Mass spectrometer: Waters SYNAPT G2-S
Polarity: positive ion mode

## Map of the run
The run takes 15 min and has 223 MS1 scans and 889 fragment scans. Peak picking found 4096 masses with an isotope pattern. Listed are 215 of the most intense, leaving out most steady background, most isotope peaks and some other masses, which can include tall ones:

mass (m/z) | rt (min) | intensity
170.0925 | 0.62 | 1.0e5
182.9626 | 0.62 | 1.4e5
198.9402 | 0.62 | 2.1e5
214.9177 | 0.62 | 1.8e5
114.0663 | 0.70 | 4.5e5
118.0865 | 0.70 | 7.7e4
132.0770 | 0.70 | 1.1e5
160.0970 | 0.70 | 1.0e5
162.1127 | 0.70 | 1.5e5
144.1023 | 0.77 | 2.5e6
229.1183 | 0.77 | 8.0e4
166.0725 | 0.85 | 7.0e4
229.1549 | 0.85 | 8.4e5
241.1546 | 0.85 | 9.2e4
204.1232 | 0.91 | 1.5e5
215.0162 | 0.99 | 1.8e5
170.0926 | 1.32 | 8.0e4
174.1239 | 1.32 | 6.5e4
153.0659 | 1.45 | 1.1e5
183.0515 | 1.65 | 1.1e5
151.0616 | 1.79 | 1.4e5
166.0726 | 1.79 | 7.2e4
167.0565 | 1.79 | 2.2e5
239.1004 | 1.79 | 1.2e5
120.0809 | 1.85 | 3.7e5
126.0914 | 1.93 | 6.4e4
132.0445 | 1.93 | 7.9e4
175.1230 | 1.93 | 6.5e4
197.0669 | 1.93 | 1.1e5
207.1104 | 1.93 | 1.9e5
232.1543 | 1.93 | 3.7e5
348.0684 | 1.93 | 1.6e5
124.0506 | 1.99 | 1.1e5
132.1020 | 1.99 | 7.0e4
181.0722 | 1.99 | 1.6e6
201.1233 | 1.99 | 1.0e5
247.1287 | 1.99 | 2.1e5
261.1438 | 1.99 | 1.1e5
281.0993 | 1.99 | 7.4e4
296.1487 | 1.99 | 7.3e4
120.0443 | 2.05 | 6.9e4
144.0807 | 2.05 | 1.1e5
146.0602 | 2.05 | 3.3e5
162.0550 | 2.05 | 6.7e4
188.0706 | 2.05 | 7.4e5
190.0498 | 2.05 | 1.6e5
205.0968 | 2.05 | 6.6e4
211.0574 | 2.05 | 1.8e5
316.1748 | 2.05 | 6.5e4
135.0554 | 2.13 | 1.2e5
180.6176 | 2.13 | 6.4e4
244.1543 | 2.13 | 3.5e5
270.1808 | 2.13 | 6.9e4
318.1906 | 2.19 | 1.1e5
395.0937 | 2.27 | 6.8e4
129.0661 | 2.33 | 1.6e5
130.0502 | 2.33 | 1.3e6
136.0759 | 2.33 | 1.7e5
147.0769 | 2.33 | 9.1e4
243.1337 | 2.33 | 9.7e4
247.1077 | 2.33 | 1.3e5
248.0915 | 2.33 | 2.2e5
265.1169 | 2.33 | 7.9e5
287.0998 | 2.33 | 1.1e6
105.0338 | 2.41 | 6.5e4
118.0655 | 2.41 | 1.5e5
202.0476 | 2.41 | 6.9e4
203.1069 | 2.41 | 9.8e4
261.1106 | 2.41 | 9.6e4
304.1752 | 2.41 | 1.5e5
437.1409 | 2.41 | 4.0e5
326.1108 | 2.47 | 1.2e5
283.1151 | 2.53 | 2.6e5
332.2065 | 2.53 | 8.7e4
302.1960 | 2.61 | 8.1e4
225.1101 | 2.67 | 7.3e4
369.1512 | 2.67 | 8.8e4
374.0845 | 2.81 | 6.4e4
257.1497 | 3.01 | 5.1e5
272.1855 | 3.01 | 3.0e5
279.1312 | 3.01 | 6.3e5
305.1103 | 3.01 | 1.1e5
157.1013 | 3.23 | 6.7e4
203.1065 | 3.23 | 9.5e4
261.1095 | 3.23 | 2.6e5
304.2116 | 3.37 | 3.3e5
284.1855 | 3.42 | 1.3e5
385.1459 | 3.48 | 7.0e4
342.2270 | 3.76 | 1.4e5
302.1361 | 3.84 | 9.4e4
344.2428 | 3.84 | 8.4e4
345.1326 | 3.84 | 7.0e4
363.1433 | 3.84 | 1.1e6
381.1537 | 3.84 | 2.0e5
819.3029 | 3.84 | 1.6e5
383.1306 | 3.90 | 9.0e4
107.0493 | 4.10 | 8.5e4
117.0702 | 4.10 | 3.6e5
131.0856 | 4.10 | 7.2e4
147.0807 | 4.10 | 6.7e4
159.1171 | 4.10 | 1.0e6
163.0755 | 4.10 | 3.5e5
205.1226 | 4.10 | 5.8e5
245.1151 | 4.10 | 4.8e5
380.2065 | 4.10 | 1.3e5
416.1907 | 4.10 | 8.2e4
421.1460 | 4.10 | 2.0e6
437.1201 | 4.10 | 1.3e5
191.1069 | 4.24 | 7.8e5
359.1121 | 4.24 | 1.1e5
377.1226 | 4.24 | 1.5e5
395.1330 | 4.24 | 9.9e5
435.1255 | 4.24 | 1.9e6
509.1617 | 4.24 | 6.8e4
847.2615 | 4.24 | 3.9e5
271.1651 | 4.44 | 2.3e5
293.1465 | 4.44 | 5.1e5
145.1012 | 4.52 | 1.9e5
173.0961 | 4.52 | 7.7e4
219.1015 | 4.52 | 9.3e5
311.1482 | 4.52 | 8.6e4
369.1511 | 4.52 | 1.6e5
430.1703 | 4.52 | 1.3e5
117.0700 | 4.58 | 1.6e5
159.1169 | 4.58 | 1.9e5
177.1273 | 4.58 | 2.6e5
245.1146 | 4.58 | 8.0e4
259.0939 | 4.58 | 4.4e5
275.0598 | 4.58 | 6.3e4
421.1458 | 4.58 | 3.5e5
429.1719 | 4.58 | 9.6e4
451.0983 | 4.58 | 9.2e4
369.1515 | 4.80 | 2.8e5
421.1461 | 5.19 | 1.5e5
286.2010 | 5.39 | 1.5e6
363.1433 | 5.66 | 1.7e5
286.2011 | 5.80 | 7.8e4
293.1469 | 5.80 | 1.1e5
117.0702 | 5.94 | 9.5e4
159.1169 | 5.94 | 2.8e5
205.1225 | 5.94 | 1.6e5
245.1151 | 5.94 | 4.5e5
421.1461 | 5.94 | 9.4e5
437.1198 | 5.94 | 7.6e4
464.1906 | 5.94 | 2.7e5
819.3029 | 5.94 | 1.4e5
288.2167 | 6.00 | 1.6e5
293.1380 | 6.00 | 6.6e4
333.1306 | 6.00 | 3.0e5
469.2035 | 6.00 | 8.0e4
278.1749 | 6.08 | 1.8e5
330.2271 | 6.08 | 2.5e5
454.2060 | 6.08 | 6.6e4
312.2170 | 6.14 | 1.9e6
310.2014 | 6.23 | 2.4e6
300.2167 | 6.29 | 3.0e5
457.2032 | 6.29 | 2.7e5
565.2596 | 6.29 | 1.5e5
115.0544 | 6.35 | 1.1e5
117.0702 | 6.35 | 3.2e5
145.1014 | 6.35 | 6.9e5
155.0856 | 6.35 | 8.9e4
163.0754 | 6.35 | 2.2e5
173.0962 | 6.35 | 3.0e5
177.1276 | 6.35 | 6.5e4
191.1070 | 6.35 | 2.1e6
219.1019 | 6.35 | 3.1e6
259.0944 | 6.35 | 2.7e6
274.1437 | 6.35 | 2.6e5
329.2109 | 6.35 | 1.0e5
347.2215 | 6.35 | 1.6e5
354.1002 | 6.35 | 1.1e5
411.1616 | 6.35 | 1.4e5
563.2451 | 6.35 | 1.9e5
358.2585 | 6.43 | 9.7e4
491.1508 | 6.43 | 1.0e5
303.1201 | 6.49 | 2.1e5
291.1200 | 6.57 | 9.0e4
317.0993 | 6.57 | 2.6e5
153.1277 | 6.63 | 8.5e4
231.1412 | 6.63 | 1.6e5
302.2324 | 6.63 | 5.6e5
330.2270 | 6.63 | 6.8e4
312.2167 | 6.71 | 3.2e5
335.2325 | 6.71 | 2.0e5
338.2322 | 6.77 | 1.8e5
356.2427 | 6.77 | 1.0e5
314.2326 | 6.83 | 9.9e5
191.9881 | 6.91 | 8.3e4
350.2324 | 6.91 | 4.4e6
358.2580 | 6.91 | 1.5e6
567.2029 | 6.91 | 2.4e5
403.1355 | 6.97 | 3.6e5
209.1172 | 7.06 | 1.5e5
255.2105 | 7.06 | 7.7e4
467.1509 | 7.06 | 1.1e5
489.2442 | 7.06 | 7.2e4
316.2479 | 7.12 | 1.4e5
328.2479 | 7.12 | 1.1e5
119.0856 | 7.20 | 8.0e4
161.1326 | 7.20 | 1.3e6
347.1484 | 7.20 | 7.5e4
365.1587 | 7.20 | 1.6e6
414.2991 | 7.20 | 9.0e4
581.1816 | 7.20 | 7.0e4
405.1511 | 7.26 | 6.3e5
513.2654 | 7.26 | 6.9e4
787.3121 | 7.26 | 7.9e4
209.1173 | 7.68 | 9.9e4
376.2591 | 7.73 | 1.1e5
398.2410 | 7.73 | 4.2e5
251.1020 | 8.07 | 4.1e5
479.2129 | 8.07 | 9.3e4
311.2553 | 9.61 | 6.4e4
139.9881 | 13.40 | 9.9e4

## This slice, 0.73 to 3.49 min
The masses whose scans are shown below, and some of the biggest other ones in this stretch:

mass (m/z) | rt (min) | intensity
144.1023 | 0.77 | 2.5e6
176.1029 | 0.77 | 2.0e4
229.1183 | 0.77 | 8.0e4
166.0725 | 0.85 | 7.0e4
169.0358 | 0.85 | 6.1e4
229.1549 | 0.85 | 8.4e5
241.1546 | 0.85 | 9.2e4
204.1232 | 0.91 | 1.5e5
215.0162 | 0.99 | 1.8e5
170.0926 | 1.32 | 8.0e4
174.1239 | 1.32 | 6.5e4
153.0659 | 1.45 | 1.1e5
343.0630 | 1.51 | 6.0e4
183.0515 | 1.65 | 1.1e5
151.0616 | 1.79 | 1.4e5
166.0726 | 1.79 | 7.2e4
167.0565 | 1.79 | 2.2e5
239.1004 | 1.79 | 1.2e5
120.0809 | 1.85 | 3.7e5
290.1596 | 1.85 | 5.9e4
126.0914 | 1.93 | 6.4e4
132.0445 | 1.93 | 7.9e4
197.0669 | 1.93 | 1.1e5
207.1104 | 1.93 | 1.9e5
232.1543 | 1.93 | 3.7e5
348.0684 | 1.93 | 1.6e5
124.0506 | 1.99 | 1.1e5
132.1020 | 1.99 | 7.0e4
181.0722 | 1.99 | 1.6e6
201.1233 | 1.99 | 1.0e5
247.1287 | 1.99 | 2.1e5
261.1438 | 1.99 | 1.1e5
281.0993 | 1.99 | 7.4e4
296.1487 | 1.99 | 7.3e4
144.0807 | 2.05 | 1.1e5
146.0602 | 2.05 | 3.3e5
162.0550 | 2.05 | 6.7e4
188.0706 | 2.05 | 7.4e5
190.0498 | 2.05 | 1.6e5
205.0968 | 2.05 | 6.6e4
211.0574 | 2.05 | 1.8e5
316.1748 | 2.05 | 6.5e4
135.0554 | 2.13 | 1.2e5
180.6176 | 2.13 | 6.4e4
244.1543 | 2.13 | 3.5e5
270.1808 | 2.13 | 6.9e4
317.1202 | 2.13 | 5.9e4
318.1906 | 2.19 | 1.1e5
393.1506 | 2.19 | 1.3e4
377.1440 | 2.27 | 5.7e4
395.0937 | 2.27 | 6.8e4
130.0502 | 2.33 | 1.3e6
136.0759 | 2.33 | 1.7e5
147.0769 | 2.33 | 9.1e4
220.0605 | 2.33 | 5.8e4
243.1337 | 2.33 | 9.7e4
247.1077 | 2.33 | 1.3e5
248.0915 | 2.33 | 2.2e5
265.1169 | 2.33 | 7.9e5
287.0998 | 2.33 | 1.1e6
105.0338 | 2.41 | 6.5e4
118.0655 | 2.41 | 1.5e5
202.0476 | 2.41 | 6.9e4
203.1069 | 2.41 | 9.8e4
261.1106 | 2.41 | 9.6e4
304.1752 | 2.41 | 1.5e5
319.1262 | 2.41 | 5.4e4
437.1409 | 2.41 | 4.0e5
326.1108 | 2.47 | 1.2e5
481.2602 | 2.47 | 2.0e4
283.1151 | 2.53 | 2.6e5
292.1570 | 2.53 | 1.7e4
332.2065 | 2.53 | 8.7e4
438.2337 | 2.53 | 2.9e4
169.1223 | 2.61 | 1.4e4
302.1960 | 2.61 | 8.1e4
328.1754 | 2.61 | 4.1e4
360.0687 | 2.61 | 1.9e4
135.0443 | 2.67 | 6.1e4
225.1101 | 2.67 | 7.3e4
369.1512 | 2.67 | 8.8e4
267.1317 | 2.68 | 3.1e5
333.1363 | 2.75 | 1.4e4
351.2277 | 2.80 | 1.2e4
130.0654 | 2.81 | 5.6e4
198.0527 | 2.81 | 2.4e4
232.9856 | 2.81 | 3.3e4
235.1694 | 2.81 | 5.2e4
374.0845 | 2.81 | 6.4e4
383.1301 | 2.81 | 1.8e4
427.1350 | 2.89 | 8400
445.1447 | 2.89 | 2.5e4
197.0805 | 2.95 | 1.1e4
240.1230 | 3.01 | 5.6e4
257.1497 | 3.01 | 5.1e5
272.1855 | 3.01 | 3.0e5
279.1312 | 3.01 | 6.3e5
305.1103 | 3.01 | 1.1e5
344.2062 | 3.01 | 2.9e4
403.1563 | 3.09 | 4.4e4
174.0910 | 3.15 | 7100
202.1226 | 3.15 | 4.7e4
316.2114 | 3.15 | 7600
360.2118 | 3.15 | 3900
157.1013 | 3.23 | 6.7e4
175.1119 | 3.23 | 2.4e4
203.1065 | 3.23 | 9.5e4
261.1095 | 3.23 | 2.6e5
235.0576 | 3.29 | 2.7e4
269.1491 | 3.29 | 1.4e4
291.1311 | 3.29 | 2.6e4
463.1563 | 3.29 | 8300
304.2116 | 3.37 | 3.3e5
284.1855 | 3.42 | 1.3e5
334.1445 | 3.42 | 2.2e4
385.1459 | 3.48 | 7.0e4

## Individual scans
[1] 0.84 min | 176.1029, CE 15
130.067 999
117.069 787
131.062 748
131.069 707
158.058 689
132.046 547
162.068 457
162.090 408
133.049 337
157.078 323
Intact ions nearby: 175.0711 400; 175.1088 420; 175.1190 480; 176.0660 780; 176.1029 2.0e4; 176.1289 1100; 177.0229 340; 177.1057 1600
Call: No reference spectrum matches. No formula scored well.

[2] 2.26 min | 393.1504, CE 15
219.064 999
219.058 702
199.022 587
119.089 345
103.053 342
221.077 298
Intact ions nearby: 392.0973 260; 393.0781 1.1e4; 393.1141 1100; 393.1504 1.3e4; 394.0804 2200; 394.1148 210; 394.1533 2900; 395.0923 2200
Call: [M+H]+ of C16H20N6O6; best candidate, uncertain: COC(=O)NC(C(=O)OC)C(O)Cc1c(C)nc2n(C)c3nc[nH]c3c(=O)n12. This scan alone may not settle the call. (p = 0.61) The spectrum may be mixed.
Ranked candidates for C16H20N6O6 [M+H]+:
- COC(=O)NC(C(=O)OC)C(O)Cc1c(C)nc2n(C)c3nc[nH]c3c(=O)n12 (0.61)
- none of these (0.39)
Peaks:
- 103.053 C8H7+

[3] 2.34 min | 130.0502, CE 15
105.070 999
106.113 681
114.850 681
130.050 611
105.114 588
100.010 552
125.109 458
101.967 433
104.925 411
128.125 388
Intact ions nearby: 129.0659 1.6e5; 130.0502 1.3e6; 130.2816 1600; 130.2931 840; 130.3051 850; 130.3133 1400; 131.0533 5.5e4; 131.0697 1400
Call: Ion formula C5H8NO3+; adduct and structure open. May be an in-source fragment. Much of the strong signal is not assigned to this ion.

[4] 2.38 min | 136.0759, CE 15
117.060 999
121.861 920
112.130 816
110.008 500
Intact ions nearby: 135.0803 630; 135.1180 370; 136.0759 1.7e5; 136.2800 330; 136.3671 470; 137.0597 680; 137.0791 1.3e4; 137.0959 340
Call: Tentative composition C8H10NO+. Much of the strong signal is not assigned to this ion.

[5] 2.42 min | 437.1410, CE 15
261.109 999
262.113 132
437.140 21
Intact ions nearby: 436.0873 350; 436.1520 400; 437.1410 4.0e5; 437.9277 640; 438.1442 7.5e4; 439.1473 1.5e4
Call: Ion formula C19H26NaO10+; adduct and structure open. This scan alone may not settle the call. (p = 0.94).
Peaks:
- 261.109 C13H18NaO4+
- 437.140 C19H26NaO10+ (precursor)

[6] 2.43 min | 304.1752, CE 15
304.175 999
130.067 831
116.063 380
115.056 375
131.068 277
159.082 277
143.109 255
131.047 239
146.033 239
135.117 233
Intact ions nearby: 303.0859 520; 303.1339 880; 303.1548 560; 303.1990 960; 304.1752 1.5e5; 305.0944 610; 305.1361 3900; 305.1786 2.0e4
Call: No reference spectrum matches. No formula scored well. Low-mass fragments fit 135.117 C10H15+.

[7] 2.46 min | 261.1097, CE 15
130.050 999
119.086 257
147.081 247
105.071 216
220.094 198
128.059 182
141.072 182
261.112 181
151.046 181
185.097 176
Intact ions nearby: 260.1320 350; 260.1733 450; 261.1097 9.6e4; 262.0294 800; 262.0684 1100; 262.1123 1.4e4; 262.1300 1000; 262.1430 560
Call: Comes out with scan 5, whose fragments include this mass, so it may be a piece broken off in the ion source. From this scan alone: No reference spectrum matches. No formula scored well. Low-mass fragments fit 119.086 C9H11+, 105.071 C8H9+.

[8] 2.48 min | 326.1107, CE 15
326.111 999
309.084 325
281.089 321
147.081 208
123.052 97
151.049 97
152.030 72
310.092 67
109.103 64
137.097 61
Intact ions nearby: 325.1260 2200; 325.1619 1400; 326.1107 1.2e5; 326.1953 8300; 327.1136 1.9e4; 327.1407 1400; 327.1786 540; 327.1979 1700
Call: Likely indol-3-ylacetylglutamine, NC(=O)CCC(NC(=O)Cc1c[nH]c2ccccc12)C(=O)O (C15H17N3O4, [M+Na]+). (p = 0.70). Likely class: Carboxylic acids and derivatives. This scan alone may not settle the call.
Ranked candidates for C15H17N3O4 [M+Na]+:
- indol-3-ylacetylglutamine, NC(=O)CCC(NC(=O)Cc1c[nH]c2ccccc12)C(=O)O (0.70)
- NC(=O)CCC(NC(=O)Cc1cc2ccccc2[nH]1)C(=O)O (0.03)
- none of these (0.27)
Peaks:
- 123.052 C4H8N2NaO+
- 137.097 C9H13O+
- 147.081 C10H11O+
- 151.049 C5H8N2NaO2+
- 281.089 C14H14N2NaO3+ (CH3NO lost)
- 309.084 C15H14N2NaO4+ (NH3 lost)
- 326.111 C15H17N3NaO4+ (precursor)

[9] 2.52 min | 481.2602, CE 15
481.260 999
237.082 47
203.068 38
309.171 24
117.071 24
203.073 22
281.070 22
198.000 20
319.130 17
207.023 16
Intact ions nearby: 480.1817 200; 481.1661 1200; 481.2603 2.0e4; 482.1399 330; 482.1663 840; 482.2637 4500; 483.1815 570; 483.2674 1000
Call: Tentative composition C20H42NaO11+. Another ion of the same compound would help confirm this.

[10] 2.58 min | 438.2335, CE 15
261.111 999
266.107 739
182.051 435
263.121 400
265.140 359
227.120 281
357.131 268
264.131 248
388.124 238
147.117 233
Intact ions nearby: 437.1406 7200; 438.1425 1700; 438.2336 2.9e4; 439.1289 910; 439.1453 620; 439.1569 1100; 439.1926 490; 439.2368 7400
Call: Tentative composition C20H32N5O6+. The call may need more than this one scan. (p = 0.56).
Peaks:
- 147.117 C11H15+
- 227.120 C14H15N2O+
- 261.111 C15H17O4+
- 264.131 C8H18N5O5+
- 265.140 C10H21N2O6+

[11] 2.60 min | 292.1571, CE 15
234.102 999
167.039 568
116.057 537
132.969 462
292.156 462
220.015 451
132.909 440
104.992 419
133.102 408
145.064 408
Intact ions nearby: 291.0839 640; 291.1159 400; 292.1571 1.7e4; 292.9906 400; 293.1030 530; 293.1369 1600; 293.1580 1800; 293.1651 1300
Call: Tentative composition C13H26NO4S+. The call may need more than this one scan. Much of the strong signal is not assigned to this ion.

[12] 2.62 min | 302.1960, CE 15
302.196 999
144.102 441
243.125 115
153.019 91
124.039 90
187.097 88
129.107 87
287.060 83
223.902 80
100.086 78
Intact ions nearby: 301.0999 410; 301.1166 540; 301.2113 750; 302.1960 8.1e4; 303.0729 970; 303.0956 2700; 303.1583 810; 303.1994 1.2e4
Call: Tentative composition C15H28NO5+.

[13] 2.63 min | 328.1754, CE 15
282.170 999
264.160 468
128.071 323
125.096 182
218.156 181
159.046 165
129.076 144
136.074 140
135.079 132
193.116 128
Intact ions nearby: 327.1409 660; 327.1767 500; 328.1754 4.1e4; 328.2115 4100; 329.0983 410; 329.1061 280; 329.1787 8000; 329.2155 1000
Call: Tentative composition C16H26NO6+. (p = 0.84).
Peaks:
- 125.096 C8H13O+
- 128.071 C6H10NO2+
- 135.079 C9H11O+
- 136.074 C8H10NO+
- 264.160 C15H22NO3+ (CH2O2 + H2O lost)
- 282.170 C15H24NO4+ (CH2O2 lost)

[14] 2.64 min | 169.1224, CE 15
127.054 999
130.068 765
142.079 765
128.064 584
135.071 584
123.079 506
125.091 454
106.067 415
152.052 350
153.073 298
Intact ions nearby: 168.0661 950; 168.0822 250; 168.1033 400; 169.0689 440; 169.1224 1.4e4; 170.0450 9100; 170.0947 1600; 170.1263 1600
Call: Tentative composition C10H17O2+. This scan alone may not settle the call. Much of the strong signal is not assigned to this ion.

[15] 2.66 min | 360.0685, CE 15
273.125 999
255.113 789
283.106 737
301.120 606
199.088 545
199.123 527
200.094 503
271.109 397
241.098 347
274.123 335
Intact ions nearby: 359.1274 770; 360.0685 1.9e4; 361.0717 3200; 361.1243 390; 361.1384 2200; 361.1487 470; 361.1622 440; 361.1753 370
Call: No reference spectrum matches. No formula scored well.

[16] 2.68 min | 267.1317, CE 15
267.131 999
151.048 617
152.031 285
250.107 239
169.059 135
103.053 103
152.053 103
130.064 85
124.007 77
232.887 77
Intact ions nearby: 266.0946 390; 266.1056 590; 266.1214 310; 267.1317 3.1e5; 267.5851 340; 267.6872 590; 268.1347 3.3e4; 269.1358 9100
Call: Tentatively hexanoylglutamine, CCCCCC(=O)NC(CCC(N)=O)C(=O)O or a related isomer (C11H20N2O4, [M+Na]+). This scan alone may not settle the call. (p = 0.53).
Ranked candidates for C11H20N2O4 [M+Na]+:
- hexanoylglutamine, CCCCCC(=O)NC(CCC(N)=O)C(=O)O (0.31)
- isocaproylglutamine, CC(C)CCC(=O)NC(CCC(N)=O)C(=O)O (0.04)
- none of these (0.65)
Peaks:
- 130.064 C7H9NNa+
- 151.048 C5H8N2NaO2+
- 152.031 C5H7NNaO3+
- 169.059 C5H10N2NaO3+ (C6H10O lost)
- 250.107 C11H17NNaO4+ (NH3 lost)
- 267.131 C11H20N2NaO4+ (precursor)

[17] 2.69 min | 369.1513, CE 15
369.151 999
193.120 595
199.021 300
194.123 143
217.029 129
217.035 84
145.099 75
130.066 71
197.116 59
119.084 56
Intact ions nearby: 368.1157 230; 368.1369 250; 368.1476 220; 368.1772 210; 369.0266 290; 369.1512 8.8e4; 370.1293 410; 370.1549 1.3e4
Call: Tentative composition C16H26NaO8+. (p = 0.69).
Peaks:
- 193.120 C10H18NaO2+
- 199.021 C6H8NaO6+
- 217.035 C8H9O7+
- 369.151 C16H26NaO8+ (precursor)

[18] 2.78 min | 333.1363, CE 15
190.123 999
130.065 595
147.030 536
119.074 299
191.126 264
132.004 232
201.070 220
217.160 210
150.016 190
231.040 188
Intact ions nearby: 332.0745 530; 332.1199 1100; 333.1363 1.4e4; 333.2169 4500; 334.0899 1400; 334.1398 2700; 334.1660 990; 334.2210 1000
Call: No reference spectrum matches. No formula scored well. Low-mass fragments fit 130.065 C9H8N+. Possible markers: 130.065 (indole methylene).

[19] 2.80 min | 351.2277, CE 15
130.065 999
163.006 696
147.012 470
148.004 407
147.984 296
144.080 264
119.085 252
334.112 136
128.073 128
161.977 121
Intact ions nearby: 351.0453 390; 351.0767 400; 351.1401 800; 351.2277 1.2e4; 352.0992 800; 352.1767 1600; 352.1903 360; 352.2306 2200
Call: Tentative composition C19H31N2O4+. Another ion of the same compound would help confirm this. Much of the strong signal is not assigned to this ion.

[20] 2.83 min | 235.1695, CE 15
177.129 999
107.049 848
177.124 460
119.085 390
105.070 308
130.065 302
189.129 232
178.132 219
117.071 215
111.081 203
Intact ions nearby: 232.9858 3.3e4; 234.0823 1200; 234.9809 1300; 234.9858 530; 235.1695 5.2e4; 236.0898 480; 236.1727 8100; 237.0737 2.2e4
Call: Ion C15H23O2+, likely [M+H]+ of C15H22O2; structure open. (p = 0.84).
Ranked candidates for C15H22O2 [M+H]+:
- Curcumenone, CC(=O)CCC1C2CC(=C(C)C)C(=O)CC12C (0.06)
- Petasol, C=C(C)C1CC2(C)C(=CC1=O)CCC(O)C2C (0.04)
- CC12CC(=O)C=C1C1(C)CC1C(C(C)(C)O)C2 (0.03)
- none of these (0.87)
Peaks:
- 105.070 C8H9+
- 107.049 C7H7O+
- 111.081 C7H11O+
- 117.071 C9H9+
- 119.085 C9H11+
- 177.129 C12H17O+ (C3H6O lost)
- 189.129 C13H17O+ (C2H6O lost)

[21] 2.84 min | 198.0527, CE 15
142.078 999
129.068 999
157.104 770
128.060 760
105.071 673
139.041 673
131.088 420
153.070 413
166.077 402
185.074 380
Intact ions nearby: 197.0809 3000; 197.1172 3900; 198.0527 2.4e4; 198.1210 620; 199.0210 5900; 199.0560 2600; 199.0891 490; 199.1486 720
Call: Tentative composition C10H9NNaO2+. Another ion of the same compound would help confirm this. Much of the strong signal is not assigned to this ion.

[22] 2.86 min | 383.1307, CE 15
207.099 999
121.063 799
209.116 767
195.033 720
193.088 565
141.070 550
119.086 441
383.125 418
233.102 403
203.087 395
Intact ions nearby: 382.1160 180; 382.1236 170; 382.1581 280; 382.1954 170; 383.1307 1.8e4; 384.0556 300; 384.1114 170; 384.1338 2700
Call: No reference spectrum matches. No formula scored well. Neutral losses: C6H8O6 to 207.099. Low-mass fragments fit 141.070 C11H9+, 119.086 C9H11+.

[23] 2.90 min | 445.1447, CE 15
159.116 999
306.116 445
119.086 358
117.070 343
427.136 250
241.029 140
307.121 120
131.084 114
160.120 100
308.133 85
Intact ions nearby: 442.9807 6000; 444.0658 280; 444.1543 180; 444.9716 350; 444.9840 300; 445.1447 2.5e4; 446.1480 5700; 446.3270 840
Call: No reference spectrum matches. Tentative formulas, best first: C22H23ClFN4O3+ 0.09. Neutral losses: H2O to 427.136. Low-mass fragments fit 119.086 C9H11+, 117.070 C9H9+.

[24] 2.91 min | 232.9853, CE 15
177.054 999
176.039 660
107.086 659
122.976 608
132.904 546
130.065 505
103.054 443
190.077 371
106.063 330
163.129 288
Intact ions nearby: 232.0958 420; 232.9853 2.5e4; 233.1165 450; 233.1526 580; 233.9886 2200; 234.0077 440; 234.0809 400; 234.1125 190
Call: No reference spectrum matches. No formula scored well.

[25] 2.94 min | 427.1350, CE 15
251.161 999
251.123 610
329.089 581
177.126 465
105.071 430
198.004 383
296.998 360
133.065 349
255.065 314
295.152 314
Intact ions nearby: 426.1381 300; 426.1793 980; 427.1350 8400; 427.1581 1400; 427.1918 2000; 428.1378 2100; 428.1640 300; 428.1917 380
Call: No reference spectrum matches. No formula scored well. Low-mass fragments fit 105.071 C8H9+.

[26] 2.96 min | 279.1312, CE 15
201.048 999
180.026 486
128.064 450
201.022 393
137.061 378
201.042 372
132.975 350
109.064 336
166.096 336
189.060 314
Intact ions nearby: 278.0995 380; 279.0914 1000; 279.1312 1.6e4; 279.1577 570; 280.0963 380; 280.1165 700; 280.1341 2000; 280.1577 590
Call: Ion formula C12H20N2NaO4+; adduct and structure open. This scan alone may not settle the call. Much of the strong signal is not assigned to this ion.

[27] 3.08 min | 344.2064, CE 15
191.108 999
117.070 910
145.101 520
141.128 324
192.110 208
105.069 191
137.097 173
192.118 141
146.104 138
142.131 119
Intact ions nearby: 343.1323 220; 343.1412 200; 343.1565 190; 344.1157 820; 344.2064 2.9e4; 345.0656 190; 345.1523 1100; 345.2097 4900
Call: Tentative composition C17H30NO6+. This scan alone may not settle the call. (p = 0.78).
Peaks:
- 105.069 C8H9+
- 117.070 C9H9+
- 137.097 C9H13O+
- 141.128 C9H17O+
- 145.101 C11H13+

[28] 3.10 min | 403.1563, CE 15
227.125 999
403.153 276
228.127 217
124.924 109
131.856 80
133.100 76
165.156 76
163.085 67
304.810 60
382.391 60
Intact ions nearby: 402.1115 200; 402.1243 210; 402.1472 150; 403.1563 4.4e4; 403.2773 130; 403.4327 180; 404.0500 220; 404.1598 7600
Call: Ion formula C16H28NaO10+; adduct and structure open. This scan alone may not settle the call. (p = 0.93).
Peaks:
- 227.125 C10H20NaO4+
- 403.153 C16H28NaO10+ (precursor)

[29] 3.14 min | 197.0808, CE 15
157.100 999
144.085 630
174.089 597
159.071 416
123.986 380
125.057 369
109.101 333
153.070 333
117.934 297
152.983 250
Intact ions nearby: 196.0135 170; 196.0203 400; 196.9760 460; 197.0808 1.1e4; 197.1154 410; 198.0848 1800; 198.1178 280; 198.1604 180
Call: Tentative composition C10H13O4+. May be an in-source fragment. Much of the strong signal is not assigned to this ion.

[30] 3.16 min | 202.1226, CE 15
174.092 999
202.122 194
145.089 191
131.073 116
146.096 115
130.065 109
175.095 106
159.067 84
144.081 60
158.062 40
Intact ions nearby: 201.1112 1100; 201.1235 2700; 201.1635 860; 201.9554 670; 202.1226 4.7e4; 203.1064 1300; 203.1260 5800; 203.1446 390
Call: [M+H]+ of C13H15NO; best candidate, uncertain: 6-ethoxy-2,4-dimethylquinoline, CCOc1ccc2nc(C)cc(C)c2c1. (p = 0.66).
Ranked candidates for C13H15NO [M+H]+:
- 6-ethoxy-2,4-dimethylquinoline, CCOc1ccc2nc(C)cc(C)c2c1 (0.66)
- none of these (0.34)
Peaks:
- 130.065 C9H8N+ (C4H8O lost)
- 144.081 C10H10N+ (C3H6O lost)
- 146.096 C10H12N+ (C3H4O lost)
- 174.092 C11H12NO+ (C2H4 lost)
- 202.122 C13H16NO+ (precursor)

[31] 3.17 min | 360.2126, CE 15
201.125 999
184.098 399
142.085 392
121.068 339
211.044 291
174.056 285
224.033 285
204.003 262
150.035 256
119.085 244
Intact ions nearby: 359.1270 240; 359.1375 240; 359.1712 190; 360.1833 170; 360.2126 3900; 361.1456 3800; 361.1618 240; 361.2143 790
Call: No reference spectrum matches. No formula scored well. Low-mass fragments fit 119.085 C9H11+.

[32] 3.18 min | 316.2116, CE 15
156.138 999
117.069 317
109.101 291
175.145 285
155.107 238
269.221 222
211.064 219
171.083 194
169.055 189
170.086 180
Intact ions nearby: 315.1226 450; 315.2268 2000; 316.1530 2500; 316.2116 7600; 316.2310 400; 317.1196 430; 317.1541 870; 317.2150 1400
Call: Tentative composition C16H30NO5+. Much of the strong signal is not assigned to this ion.

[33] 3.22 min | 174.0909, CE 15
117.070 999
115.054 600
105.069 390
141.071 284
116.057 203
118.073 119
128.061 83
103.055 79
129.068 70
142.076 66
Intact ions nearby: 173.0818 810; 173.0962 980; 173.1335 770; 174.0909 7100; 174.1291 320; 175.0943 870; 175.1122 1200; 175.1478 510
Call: Appears at about the same time as scan 30, which has this ion among its fragments, so it may be a piece formed before the scan. Going by this scan only: Ion formula C11H12NO+; adduct and structure open. May be an in-source fragment. (p = 0.96).
Peaks:
- 103.055 C8H7+ (C3H5NO lost)
- 105.069 C8H9+ (C3H3NO lost)
- 115.054 C9H7+ (C2H5NO lost)
- 117.070 C9H9+ (C2H3NO lost)

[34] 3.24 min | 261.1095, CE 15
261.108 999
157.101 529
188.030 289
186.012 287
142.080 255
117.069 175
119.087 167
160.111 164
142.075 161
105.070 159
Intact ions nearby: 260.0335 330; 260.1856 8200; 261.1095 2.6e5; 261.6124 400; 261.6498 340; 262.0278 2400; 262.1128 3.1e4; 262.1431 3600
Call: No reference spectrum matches. No formula scored well. Low-mass fragments fit 119.087 C9H11+, 105.070 C8H9+.

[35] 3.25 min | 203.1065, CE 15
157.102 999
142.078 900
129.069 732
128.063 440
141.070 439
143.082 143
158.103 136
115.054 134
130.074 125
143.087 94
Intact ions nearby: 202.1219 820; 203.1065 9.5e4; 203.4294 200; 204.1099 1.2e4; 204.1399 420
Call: Ion formula C13H15O2+; adduct and structure open. (p = 1.00).
Peaks:
- 115.054 C9H7+ (C4H8O2 lost)
- 129.069 C10H9+ (C3H6O2 lost)
- 141.070 C11H9+ (C2H6O2 lost)
- 157.102 C12H13+ (CH2O2 lost)

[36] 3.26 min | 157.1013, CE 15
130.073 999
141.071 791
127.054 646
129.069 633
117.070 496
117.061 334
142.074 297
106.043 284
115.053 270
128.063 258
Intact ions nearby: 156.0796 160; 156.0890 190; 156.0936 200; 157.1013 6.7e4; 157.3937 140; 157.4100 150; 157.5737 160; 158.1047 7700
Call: Appears at about the same time as scan 35, whose fragments include this mass, so it may be a piece broken off in the ion source. From this scan alone: Tentative composition C12H13+. Much of the strong signal is not assigned to this ion.

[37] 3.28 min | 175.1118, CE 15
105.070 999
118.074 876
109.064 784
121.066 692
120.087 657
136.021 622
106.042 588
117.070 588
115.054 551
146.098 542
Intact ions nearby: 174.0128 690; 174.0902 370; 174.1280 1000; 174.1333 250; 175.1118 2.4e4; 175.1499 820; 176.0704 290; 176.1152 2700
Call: Tentative composition C12H15O+.

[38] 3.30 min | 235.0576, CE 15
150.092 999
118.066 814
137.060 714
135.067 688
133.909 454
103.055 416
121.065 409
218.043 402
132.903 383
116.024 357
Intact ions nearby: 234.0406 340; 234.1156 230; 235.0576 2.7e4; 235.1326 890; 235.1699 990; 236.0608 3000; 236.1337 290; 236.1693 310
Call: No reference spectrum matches. No formula scored well. Low-mass fragments fit 103.055 C8H7+.

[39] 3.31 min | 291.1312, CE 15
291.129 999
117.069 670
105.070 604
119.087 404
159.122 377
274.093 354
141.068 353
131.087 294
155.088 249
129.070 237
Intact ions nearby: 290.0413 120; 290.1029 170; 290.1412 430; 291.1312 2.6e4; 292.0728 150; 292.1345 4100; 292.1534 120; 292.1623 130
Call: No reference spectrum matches. No formula scored well. Low-mass fragments fit 131.087 C10H11+, 105.070 C8H9+.

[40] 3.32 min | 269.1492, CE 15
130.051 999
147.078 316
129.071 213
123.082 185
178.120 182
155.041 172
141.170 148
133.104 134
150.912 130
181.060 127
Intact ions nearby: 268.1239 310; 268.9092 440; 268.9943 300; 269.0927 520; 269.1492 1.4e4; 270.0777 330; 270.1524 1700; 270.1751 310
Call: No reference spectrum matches. Tentative formulas, best first: C13H21N2O4+ 0.61. Top candidate: [M+H]+ of C13H20N2O4. Assuming C13H21N2O4+: fragment formulas: 181.060 C8H9N2O3+, 147.078 C5H11N2O3+, 130.051 C5H8NO3+, 129.071 C10H9+, 123.082 C8H11O+.

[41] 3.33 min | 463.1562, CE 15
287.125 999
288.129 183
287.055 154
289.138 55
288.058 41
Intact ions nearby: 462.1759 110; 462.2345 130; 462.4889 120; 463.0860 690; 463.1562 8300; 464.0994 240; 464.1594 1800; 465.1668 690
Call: Ion C21H28NaO10+, likely [M+Na]+ of C21H28O10; structure open. This scan alone may not settle the call. (p = 0.91).
Ranked candidates for C21H28O10 [M+Na]+:
- gamma-CEHC glucuronide, Cc1c(OC2OC(C(=O)O)C(O)C(O)C2O)cc2c(c1C)OC(C)(CCC(=O)O)CC2 (0.40)
- none of these (0.60)
Peaks:
- 287.055 C13H12NaO6+
- 287.125 C15H20NaO4+

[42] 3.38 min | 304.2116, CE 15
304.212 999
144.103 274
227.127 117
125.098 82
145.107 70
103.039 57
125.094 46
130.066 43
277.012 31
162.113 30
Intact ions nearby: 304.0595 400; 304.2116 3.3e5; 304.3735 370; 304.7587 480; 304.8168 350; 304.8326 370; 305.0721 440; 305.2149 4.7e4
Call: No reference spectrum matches. Tentative formulas, best first: C15H30NO5+ 0.42. Low-mass fragments fit 144.103 C7H14NO2+, 130.066 C9H8N+, 103.039 C4H7O3+. Possible markers: 130.066 (indole methylene).

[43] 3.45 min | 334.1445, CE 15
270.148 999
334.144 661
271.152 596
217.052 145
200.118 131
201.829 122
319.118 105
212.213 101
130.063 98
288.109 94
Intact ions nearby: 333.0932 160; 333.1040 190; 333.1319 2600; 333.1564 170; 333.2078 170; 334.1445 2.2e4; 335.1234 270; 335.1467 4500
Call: Tentative composition C21H20NO3+. This scan alone may not settle the call.

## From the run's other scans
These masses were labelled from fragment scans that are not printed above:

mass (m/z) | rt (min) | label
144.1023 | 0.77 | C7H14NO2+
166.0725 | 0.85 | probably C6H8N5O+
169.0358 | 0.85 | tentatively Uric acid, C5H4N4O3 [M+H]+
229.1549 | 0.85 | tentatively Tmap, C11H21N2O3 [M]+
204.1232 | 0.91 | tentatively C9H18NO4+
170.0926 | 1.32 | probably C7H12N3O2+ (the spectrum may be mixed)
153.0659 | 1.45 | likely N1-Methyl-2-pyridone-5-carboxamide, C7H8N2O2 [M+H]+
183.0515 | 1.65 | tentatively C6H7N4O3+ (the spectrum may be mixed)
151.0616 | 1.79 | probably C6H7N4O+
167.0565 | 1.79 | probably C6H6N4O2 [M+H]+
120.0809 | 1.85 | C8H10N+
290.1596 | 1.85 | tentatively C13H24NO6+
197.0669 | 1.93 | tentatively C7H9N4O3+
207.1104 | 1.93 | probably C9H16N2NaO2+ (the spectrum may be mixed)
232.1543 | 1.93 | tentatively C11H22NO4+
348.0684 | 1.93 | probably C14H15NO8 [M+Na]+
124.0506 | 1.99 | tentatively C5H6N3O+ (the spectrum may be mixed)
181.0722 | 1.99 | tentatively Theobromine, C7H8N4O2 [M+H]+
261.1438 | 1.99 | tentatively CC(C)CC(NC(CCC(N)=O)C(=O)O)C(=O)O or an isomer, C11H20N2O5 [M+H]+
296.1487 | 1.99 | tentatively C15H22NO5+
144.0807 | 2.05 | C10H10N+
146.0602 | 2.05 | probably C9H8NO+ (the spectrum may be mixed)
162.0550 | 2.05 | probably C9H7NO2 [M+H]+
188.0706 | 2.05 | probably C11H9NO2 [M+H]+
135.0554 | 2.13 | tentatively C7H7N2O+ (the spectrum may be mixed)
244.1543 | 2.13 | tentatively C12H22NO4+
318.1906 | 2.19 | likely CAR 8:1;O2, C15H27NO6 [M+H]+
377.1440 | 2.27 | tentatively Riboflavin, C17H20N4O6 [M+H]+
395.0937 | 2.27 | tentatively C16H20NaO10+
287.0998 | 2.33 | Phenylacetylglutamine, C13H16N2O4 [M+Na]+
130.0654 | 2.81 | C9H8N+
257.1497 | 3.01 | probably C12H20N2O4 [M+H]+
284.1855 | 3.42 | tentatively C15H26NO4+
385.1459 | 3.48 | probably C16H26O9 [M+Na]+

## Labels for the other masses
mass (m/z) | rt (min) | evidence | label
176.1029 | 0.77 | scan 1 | not assigned
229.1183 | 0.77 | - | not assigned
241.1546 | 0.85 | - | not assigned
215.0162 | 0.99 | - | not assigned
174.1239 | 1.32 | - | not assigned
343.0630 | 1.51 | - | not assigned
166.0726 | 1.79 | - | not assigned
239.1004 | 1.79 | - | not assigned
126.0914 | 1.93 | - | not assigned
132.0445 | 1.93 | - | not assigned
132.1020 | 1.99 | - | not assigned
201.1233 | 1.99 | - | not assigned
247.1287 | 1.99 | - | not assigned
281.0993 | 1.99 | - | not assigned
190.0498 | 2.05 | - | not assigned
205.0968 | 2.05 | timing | probably [M+NH4]+ of the molecule that gives 188.0706 (C11H9NO2)
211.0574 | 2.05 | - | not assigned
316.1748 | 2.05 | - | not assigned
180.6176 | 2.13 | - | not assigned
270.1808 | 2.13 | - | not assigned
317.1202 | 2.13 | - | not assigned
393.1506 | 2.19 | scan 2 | tentatively COC(=O)NC(C(=O)OC)C(O)Cc1c(C)nc2n(C)c3nc[nH]c3c(=O)n12, C16H20N6O6 [M+H]+ (the spectrum may be mixed)
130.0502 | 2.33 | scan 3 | probably C5H8NO3+ (the spectrum may be mixed)
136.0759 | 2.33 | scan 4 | tentatively C8H10NO+ (the spectrum may be mixed)
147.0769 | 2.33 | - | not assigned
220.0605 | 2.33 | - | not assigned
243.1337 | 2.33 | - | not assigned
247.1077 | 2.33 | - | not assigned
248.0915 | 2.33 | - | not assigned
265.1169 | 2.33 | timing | probably [M+H]+ of the molecule that gives 287.0998 (Phenylacetylglutamine)
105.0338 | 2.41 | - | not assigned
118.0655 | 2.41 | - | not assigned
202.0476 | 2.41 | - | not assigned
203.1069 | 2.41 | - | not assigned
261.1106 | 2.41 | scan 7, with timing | probably an in-source fragment of the molecule that gives 437.1409 (C19H26NaO10+)
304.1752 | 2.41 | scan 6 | not assigned
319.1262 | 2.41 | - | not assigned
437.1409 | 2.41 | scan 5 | probably C19H26NaO10+
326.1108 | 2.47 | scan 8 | likely indol-3-ylacetylglutamine, C15H17N3O4 [M+Na]+
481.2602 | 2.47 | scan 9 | tentatively C20H42NaO11+
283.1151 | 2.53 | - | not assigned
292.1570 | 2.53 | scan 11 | tentatively C13H26NO4S+ (the spectrum may be mixed)
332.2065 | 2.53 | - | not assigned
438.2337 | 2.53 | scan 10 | tentatively C20H32N5O6+
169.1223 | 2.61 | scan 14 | tentatively C10H17O2+ (the spectrum may be mixed)
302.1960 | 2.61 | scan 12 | tentatively C15H28NO5+
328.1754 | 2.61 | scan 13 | tentatively C16H26NO6+
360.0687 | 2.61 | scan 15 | not assigned
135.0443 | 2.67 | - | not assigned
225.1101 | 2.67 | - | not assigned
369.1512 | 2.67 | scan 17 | tentatively C16H26NaO8+
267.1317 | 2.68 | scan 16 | tentatively hexanoylglutamine or an isomer, C11H20N2O4 [M+Na]+
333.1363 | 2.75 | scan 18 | not assigned
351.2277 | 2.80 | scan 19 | tentatively C19H31N2O4+ (the spectrum may be mixed)
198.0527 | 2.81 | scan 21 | tentatively C10H9NNaO2+ (the spectrum may be mixed)
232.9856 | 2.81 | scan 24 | not assigned
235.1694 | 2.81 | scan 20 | probably C15H22O2 [M+H]+
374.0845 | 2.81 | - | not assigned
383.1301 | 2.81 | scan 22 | not assigned
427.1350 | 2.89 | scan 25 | not assigned
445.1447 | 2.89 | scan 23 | not assigned
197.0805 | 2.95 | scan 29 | tentatively C10H13O4+ (the spectrum may be mixed)
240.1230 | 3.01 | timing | probably [M+H-NH3]+ of the molecule that gives 257.1497 (C12H20N2O4)
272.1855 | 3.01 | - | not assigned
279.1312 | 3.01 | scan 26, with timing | probably [M+Na]+ of the molecule that gives 257.1497 (C12H20N2O4)
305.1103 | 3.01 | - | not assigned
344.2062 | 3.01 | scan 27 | tentatively C17H30NO6+
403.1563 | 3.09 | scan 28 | probably C16H28NaO10+
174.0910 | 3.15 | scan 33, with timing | C11H12NO+, probably an in-source fragment of the molecule that gives 202.1226 (tentatively 6-ethoxy-2,4-dimethylquinoline)
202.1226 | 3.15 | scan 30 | tentatively 6-ethoxy-2,4-dimethylquinoline, C13H15NO [M+H]+
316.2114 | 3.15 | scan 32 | tentatively C16H30NO5+ (the spectrum may be mixed)
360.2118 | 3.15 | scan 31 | not assigned
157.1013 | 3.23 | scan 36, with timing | C12H13+, probably an in-source fragment of the molecule that gives 203.1065 (C13H15O2+)
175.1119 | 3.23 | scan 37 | tentatively C12H15O+
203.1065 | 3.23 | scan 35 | C13H15O2+
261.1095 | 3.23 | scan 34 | not assigned
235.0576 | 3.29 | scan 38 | not assigned
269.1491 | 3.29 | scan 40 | not assigned
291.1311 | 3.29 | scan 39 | not assigned
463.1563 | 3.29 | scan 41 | probably C21H28O10 [M+Na]+
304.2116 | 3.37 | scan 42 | not assigned
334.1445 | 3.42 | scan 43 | tentatively C21H20NO3+

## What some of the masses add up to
- At 2.05 min, 2 masses probably come from one molecule, C11H9NO2: 188.0706 [M+H]+ and 205.0968 [M+NH4]+.
- At 2.33 min, 2 masses probably come from one molecule, Phenylacetylglutamine (C13H16N2O4): 287.0998 [M+Na]+ and 265.1169 [M+H]+.
- At 3.01 min, 3 masses probably come from one molecule, C12H20N2O4: 257.1497 [M+H]+, 279.1312 [M+Na]+ and 240.1230 [M+H-NH3]+.
- At 3.15 min, 2 masses probably come from one molecule, tentatively 6-ethoxy-2,4-dimethylquinoline (C13H15NO): 202.1226 [M+H]+ and 174.0910 fragment.